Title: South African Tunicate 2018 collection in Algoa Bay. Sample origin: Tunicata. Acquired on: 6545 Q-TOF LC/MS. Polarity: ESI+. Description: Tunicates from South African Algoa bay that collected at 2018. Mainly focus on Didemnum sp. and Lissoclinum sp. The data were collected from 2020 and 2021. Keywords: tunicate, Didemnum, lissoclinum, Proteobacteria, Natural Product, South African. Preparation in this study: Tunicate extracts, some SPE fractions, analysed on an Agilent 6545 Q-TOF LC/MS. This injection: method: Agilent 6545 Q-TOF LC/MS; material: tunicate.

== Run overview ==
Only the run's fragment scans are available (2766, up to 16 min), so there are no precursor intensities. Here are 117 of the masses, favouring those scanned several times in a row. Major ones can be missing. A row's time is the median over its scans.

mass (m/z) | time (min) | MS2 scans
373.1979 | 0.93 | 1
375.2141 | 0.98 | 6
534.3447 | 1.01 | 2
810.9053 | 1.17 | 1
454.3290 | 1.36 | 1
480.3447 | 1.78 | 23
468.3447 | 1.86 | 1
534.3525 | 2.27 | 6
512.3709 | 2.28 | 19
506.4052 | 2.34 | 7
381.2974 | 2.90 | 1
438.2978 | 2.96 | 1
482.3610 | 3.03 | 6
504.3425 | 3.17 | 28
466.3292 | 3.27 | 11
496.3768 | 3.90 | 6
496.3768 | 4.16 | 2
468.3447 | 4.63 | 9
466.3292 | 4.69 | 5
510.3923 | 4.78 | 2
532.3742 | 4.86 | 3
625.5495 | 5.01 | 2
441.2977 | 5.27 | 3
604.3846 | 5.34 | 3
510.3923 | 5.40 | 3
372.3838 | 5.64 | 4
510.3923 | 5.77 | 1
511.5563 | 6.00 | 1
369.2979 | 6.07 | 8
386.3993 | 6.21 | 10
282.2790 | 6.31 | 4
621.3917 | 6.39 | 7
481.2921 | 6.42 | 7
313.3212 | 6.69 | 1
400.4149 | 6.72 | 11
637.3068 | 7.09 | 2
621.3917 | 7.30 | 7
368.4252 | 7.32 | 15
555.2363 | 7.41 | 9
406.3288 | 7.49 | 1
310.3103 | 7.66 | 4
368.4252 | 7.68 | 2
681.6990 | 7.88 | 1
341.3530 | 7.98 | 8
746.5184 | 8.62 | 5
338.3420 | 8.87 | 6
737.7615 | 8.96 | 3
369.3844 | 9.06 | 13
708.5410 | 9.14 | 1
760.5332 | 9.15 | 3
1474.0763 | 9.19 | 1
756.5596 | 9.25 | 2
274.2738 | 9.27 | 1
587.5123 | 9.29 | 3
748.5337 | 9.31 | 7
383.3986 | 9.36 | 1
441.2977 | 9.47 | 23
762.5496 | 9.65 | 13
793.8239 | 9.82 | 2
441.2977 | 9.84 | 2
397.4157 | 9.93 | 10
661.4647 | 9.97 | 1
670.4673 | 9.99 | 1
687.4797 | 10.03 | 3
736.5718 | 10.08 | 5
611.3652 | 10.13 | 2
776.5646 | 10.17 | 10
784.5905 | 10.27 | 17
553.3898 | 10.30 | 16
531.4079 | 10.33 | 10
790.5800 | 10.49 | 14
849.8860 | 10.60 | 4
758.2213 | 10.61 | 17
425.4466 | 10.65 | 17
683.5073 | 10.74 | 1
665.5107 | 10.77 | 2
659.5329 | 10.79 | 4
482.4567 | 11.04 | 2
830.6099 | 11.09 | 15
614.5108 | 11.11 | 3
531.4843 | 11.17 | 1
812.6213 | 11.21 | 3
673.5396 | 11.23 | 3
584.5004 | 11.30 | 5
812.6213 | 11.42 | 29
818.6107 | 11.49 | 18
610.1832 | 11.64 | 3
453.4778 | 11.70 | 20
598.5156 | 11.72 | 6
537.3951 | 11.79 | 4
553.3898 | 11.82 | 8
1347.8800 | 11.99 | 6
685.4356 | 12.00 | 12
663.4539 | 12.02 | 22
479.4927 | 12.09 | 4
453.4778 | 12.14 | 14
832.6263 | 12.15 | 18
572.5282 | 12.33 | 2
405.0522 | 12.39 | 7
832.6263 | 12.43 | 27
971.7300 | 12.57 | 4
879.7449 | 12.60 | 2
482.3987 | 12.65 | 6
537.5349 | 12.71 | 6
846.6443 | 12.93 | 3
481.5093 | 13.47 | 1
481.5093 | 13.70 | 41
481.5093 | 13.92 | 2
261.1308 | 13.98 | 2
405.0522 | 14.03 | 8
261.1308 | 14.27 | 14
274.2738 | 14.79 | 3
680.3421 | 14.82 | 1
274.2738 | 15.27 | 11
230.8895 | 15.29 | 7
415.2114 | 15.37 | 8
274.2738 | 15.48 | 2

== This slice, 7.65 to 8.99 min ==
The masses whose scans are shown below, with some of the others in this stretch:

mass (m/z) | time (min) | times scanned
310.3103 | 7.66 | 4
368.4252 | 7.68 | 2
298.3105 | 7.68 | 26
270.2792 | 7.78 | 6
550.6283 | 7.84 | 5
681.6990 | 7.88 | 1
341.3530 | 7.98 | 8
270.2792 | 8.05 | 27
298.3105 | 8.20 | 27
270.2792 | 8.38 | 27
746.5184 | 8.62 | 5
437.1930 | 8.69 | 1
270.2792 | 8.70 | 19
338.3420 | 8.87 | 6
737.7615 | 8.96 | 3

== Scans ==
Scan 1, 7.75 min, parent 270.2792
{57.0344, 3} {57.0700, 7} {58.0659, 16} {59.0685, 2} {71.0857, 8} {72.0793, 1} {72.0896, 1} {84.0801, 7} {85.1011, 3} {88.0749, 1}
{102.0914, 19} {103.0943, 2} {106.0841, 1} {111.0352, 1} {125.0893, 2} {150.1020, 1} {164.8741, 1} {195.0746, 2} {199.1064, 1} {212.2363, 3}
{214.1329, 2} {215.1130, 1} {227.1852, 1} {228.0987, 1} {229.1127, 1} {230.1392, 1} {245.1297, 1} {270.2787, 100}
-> Likely formula C17H36NO ([M]+, ion C17H36NO+).
Structure candidates for C17H36NO [M]+, most likely first:
  dodecyl-[(E)-3-hydroxyprop-1-enyl]-dimethylazanium, CCCCCCCCCCCC[N+](C)(C)C=CCO (0.27)
  dodecyl-dimethyl-(oxiran-2-ylmethyl)azanium, CCCCCCCCCCCC[N+](C)(C)CC1CO1 (0.10)
  dodecyl-dimethyl-(2-oxopropyl)azanium, CCCCCCCCCCCC[N+](C)(C)CC(C)=O (0.04)
  something else (0.59)
Fragment ions:
  m/z 57.0344 C3H5O+
  m/z 57.0700 C4H9+
  m/z 58.0659 C3H8N+
  m/z 71.0857 C5H11+
  m/z 84.0801 C5H10N+
  m/z 85.1011 C6H13+
  m/z 88.0749 C4H10NO+
  m/z 102.0914 C5H12NO+
  m/z 212.2363 C14H30N+
  m/z 270.2787 C17H36NO+ (precursor)

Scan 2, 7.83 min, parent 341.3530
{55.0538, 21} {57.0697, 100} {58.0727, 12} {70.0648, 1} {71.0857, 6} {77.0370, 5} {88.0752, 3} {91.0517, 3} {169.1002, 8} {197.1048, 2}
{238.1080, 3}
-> Likely formula C21H44N2O ([M+H]+, ion C21H45N2O+). Class: Organic carbonic acids and derivatives. This scan alone may not settle the call.
Structure candidates for C21H44N2O [M+H]+, most likely first:
  1-dodecyl-3-octylurea, CCCCCCCCCCCCNC(=O)NCCCCCCCC (0.44)
  something else (0.56)
Fragment ions:
  m/z 55.0538 C4H7+
  m/z 57.0697 C4H9+
  m/z 71.0857 C5H11+

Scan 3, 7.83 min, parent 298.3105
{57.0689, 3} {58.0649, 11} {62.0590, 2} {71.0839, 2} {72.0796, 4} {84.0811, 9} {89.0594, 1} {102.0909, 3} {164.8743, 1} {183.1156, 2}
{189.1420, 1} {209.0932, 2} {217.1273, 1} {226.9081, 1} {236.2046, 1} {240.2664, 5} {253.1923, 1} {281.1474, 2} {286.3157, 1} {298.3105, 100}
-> The ion is C19H40NO+. This scan alone may not settle the call.
Structure candidates for C19H40NO [M]+, most likely first:
  dimethyl-(oxiran-2-ylmethyl)-tetradecylazanium, CCCCCCCCCCCCCC[N+](C)(C)CC1CO1 (0.12)
  something else (0.88)
Fragment ions:
  m/z 57.0689 C4H9+
  m/z 58.0649 C3H8N+
  m/z 84.0811 C5H10N+
  m/z 102.0909 C5H12NO+
  m/z 298.3105 C19H40NO+ (precursor)

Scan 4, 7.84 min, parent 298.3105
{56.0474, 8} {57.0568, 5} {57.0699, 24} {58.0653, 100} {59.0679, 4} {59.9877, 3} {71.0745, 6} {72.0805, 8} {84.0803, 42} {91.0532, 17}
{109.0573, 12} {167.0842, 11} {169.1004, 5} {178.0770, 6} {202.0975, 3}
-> The ion is C19H40NO+. This scan alone may not settle the call.
Structure candidates for C19H39NO [M+H]+, most likely first:
  Tridemorph, CCCCCCCCCCCCCN1CC(C)OC(C)C1 (0.10)
  something else (0.90)
Fragment ions:
  m/z 57.0699 C4H9+
  m/z 58.0653 C3H8N+
  m/z 72.0805 C4H10N+
  m/z 84.0803 C5H10N+

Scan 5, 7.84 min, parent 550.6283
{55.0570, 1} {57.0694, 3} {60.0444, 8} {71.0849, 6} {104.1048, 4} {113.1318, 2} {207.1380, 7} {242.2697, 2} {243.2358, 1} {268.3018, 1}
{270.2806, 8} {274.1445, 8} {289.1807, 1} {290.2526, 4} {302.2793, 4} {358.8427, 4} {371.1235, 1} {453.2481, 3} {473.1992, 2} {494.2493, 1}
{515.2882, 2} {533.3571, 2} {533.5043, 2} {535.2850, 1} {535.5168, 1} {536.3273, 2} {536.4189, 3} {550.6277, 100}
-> Best ion formula, uncertain: C38H80N+.

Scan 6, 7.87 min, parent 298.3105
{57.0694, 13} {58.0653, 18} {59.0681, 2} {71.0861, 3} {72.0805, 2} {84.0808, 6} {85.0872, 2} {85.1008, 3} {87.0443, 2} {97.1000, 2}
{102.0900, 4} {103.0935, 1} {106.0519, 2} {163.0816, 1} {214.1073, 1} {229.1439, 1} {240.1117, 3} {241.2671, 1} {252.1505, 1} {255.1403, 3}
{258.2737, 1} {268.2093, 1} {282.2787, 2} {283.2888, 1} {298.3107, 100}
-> The ion is C19H40NO+. This scan alone may not settle the call.
Fragment ions:
  m/z 57.0694 C4H9+
  m/z 58.0653 C3H8N+
  m/z 71.0861 C5H11+
  m/z 72.0805 C4H10N+
  m/z 84.0808 C5H10N+
  m/z 85.1008 C6H13+
  m/z 282.2787 C18H36NO+
  m/z 298.3107 C19H40NO+ (precursor)

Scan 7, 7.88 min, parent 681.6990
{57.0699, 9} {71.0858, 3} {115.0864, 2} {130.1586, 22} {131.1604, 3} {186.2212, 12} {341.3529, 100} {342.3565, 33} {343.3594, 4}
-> Best ion formula, uncertain: C42H89N4O2+. Another ion of the same compound would help confirm this.
Fragment ions:
  m/z 57.0699 C4H9+
  m/z 130.1586 C8H20N+
  m/z 186.2212 C12H28N+
  m/z 341.3529 C21H45N2O+

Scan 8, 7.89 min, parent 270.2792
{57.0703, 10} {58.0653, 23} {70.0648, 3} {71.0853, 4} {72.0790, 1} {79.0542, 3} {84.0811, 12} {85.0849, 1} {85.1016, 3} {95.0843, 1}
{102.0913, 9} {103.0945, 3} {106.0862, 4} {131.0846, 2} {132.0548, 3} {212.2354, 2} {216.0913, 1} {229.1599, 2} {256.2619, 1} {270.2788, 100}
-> Likely formula C17H36NO ([M]+, ion C17H36NO+).
Structure candidates for C17H36NO [M]+, most likely first:
  dodecyl-[(E)-3-hydroxyprop-1-enyl]-dimethylazanium, CCCCCCCCCCCC[N+](C)(C)C=CCO (0.27)
  dodecyl-dimethyl-(oxiran-2-ylmethyl)azanium, CCCCCCCCCCCC[N+](C)(C)CC1CO1 (0.10)
  dodecyl-dimethyl-(2-oxopropyl)azanium, CCCCCCCCCCCC[N+](C)(C)CC(C)=O (0.04)
  something else (0.59)
Fragment ions:
  m/z 57.0703 C4H9+
  m/z 58.0653 C3H8N+
  m/z 70.0648 C4H8N+
  m/z 71.0853 C5H11+
  m/z 79.0542 C6H7+
  m/z 84.0811 C5H10N+
  m/z 85.1016 C6H13+
  m/z 102.0913 C5H12NO+
  m/z 256.2619 C16H34NO+
  m/z 270.2788 C17H36NO+ (precursor)

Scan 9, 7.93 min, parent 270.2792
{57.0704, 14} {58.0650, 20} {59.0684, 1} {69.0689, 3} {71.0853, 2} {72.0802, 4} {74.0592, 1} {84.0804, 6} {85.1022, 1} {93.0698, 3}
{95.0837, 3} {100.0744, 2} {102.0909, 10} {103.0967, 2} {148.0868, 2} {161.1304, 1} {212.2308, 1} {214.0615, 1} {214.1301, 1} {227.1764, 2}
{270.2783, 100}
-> Likely formula C17H36NO ([M]+, ion C17H36NO+).
Structure candidates for C17H36NO [M]+, most likely first:
  dodecyl-[(E)-3-hydroxyprop-1-enyl]-dimethylazanium, CCCCCCCCCCCC[N+](C)(C)C=CCO (0.27)
  dodecyl-dimethyl-(oxiran-2-ylmethyl)azanium, CCCCCCCCCCCC[N+](C)(C)CC1CO1 (0.10)
  dodecyl-dimethyl-(2-oxopropyl)azanium, CCCCCCCCCCCC[N+](C)(C)CC(C)=O (0.04)
  something else (0.59)
Fragment ions:
  m/z 57.0704 C4H9+
  m/z 58.0650 C3H8N+
  m/z 69.0689 C5H9+
  m/z 71.0853 C5H11+
  m/z 72.0802 C4H10N+
  m/z 74.0592 C3H8NO+
  m/z 84.0804 C5H10N+
  m/z 93.0698 C7H9+
  m/z 102.0909 C5H12NO+
  m/z 270.2783 C17H36NO+ (precursor)

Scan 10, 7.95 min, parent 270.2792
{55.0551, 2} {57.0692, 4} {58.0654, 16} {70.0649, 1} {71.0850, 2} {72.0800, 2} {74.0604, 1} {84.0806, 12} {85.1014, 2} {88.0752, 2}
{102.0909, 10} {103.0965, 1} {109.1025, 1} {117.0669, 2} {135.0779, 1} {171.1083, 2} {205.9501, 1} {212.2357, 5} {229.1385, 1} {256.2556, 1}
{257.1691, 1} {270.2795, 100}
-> Likely formula C17H36NO ([M]+, ion C17H36NO+).
Structure candidates for C17H36NO [M]+, most likely first:
  dodecyl-[(E)-3-hydroxyprop-1-enyl]-dimethylazanium, CCCCCCCCCCCC[N+](C)(C)C=CCO (0.27)
  dodecyl-dimethyl-(oxiran-2-ylmethyl)azanium, CCCCCCCCCCCC[N+](C)(C)CC1CO1 (0.10)
  dodecyl-dimethyl-(2-oxopropyl)azanium, CCCCCCCCCCCC[N+](C)(C)CC(C)=O (0.04)
  something else (0.59)
Fragment ions:
  m/z 55.0551 C4H7+
  m/z 57.0692 C4H9+
  m/z 58.0654 C3H8N+
  m/z 70.0649 C4H8N+
  m/z 71.0850 C5H11+
  m/z 72.0800 C4H10N+
  m/z 74.0604 C3H8NO+
  m/z 84.0806 C5H10N+
  m/z 85.1014 C6H13+
  m/z 88.0752 C4H10NO+
  m/z 102.0909 C5H12NO+
  m/z 270.2795 C17H36NO+ (precursor)

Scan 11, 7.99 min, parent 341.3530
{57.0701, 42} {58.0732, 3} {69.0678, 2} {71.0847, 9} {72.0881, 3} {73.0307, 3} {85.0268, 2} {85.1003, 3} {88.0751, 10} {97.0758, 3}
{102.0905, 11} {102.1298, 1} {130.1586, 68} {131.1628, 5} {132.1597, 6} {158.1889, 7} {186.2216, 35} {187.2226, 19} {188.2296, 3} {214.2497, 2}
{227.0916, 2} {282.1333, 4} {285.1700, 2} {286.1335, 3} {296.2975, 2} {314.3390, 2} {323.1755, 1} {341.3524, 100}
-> [M+H]+ of C21H44N2O; a weak lead is 1-dodecyl-3-octylurea, CCCCCCCCCCCCNC(=O)NCCCCCCCC or something close to it.
Fragment ions:
  m/z 57.0701 C4H9+
  m/z 71.0847 C5H11+
  m/z 85.1003 C6H13+
  m/z 88.0751 C4H10NO+
  m/z 97.0758 C5H9N2+
  m/z 102.0905 C5H12NO+
  m/z 130.1586 C8H20N+
  m/z 186.2216 C12H28N+
  m/z 341.3524 C21H45N2O+ (precursor)

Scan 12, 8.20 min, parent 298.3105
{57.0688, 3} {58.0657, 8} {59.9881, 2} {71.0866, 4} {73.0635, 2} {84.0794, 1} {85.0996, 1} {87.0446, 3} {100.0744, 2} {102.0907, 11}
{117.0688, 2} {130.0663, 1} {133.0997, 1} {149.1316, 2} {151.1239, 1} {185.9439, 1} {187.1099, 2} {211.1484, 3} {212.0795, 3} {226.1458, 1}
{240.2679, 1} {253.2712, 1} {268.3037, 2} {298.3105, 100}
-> The ion is C19H40NO+.

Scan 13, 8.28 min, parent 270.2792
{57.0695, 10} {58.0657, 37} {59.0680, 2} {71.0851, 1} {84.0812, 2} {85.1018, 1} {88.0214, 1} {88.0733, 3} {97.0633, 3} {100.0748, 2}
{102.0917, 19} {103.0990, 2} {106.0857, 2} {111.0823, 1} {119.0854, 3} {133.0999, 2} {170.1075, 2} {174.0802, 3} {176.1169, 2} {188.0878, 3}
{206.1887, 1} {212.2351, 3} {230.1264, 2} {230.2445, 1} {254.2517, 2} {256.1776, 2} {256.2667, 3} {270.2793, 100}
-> The ion is C17H36NO+. This scan alone may not settle the call.
Fragment ions:
  m/z 57.0695 C4H9+
  m/z 58.0657 C3H8N+
  m/z 84.0812 C5H10N+
  m/z 100.0748 C5H10NO+
  m/z 102.0917 C5H12NO+
  m/z 270.2793 C17H36NO+ (precursor)

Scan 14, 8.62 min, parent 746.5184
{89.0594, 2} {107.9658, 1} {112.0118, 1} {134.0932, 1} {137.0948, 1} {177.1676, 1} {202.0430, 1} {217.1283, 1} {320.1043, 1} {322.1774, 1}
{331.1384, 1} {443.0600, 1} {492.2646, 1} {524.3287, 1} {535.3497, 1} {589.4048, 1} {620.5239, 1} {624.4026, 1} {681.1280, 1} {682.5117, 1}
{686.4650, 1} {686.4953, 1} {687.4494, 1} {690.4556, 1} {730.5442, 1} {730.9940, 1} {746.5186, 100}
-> Best ion formula, uncertain: C41H73NNaO9+. Another ion of the same compound would help confirm this.

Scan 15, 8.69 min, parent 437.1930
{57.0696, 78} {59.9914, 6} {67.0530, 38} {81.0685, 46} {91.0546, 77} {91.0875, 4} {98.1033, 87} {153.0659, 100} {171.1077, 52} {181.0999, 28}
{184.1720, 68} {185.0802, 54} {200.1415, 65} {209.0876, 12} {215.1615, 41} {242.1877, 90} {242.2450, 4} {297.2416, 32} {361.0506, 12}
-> Best ion formula, uncertain: C24H30NaO6+. This scan alone may not settle the call.

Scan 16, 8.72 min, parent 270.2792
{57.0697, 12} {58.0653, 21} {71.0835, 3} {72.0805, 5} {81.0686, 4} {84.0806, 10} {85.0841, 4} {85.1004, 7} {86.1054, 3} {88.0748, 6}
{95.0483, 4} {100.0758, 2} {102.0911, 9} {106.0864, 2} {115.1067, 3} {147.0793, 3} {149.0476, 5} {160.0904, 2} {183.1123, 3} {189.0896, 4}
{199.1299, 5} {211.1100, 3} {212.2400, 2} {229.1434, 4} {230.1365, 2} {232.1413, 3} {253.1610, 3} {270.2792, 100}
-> Likely formula C17H35NO ([M+H]+, ion C17H36NO+).
Structure candidates for C17H35NO [M+H]+, most likely first:
  4-tridecylmorpholine, CCCCCCCCCCCCCN1CCOCC1 (0.20)
  4-(11-methyldodecyl)morpholine, CC(C)CCCCCCCCCCN1CCOCC1 (0.04)
  4-(10-methyldodecyl)morpholine, CCC(C)CCCCCCCCCN1CCOCC1 (0.04)
  something else (0.72)
Fragment ions:
  m/z 57.0697 C4H9+
  m/z 58.0653 C3H8N+
  m/z 72.0805 C4H10N+
  m/z 84.0806 C5H10N+
  m/z 85.1004 C6H13+
  m/z 88.0748 C4H10NO+
  m/z 100.0758 C5H10NO+
  m/z 102.0911 C5H12NO+
  m/z 270.2792 C17H36NO+ (precursor)

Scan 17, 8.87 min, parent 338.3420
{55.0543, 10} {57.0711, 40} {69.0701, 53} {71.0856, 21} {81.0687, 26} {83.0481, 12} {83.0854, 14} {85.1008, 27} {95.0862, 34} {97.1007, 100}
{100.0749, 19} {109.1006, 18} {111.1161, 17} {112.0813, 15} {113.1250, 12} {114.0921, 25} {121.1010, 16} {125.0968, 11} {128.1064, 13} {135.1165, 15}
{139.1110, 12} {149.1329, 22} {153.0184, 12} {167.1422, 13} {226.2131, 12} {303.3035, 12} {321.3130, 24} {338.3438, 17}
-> Likely formula C22H43NO ([M+H]+, ion C22H44NO+). This scan alone may not settle the call.
Structure candidates for C22H43NO [M+H]+, most likely first:
  N-cyclohexylhexadecanamide, CCCCCCCCCCCCCCCC(=O)NC1CCCCC1 (0.45)
  something else (0.55)
Fragment ions:
  m/z 55.0543 C4H7+
  m/z 69.0701 C5H9+
  m/z 71.0856 C5H11+
  m/z 83.0481 C5H7O+
  m/z 83.0854 C6H11+
  m/z 85.1008 C6H13+
  m/z 95.0862 C7H11+
  m/z 97.1007 C7H13+
  m/z 100.0749 C5H10NO+
  m/z 109.1006 C8H13+
  m/z 111.1161 C8H15+
  m/z 114.0921 C6H12NO+
  m/z 121.1010 C9H13+
  m/z 125.0968 C8H13O+
  m/z 128.1064 C7H14NO+
  m/z 135.1165 C10H15+
  m/z 139.1110 C9H15O+
  m/z 149.1329 C11H17+
  m/z 167.1422 C11H19O+
  m/z 303.3035 C22H39+
  m/z 338.3438 C22H44NO+ (precursor)

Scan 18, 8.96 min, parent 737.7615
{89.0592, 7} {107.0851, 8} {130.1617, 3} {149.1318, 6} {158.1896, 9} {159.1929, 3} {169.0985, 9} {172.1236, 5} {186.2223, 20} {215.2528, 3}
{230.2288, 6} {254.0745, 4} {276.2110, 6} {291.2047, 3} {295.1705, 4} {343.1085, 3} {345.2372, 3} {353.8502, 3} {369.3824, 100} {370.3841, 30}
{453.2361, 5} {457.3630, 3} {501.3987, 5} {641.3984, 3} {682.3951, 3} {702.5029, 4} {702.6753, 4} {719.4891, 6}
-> The ion at 369.3824 would be the monomer if this is a proton-bound dimer. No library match. No formula scored well. Small ions: 158.1896 C10H24N+, 149.1318 C11H17+, 107.0851 C8H11+, 89.0592 C4H9O2+.

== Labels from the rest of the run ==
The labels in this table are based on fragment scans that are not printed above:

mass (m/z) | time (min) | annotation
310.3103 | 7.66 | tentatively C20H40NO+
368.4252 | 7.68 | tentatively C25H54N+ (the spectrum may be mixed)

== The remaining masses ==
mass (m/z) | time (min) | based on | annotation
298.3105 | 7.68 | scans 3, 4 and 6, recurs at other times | probably C19H40NO+ (perhaps background, or a peak's tail)
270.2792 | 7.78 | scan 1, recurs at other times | probably C17H36NO [M]+ (perhaps background, or a peak's tail)
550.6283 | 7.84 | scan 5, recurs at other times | tentatively C38H80N+ (perhaps background, or a peak's tail)
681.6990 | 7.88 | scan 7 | tentatively C42H89N4O2+
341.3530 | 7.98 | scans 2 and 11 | tentatively 1-dodecyl-3-octylurea or an isomer, C21H44N2O [M+H]+, usually a lab contaminant
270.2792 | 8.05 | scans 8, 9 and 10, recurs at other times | probably C17H36NO [M]+ (perhaps background, or a peak's tail)
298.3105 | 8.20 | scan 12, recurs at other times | probably C19H40NO+ (perhaps background, or a peak's tail)
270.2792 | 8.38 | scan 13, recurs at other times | probably C17H36NO+ (perhaps background, or a peak's tail)
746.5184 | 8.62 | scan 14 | tentatively C41H73NNaO9+
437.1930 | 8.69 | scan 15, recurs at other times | tentatively C24H30NaO6+ (perhaps background, or a peak's tail)
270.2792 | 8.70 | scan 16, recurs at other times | probably C17H35NO [M+H]+ (perhaps background, or a peak's tail)
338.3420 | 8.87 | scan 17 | probably C22H43NO [M+H]+
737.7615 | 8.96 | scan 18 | unknown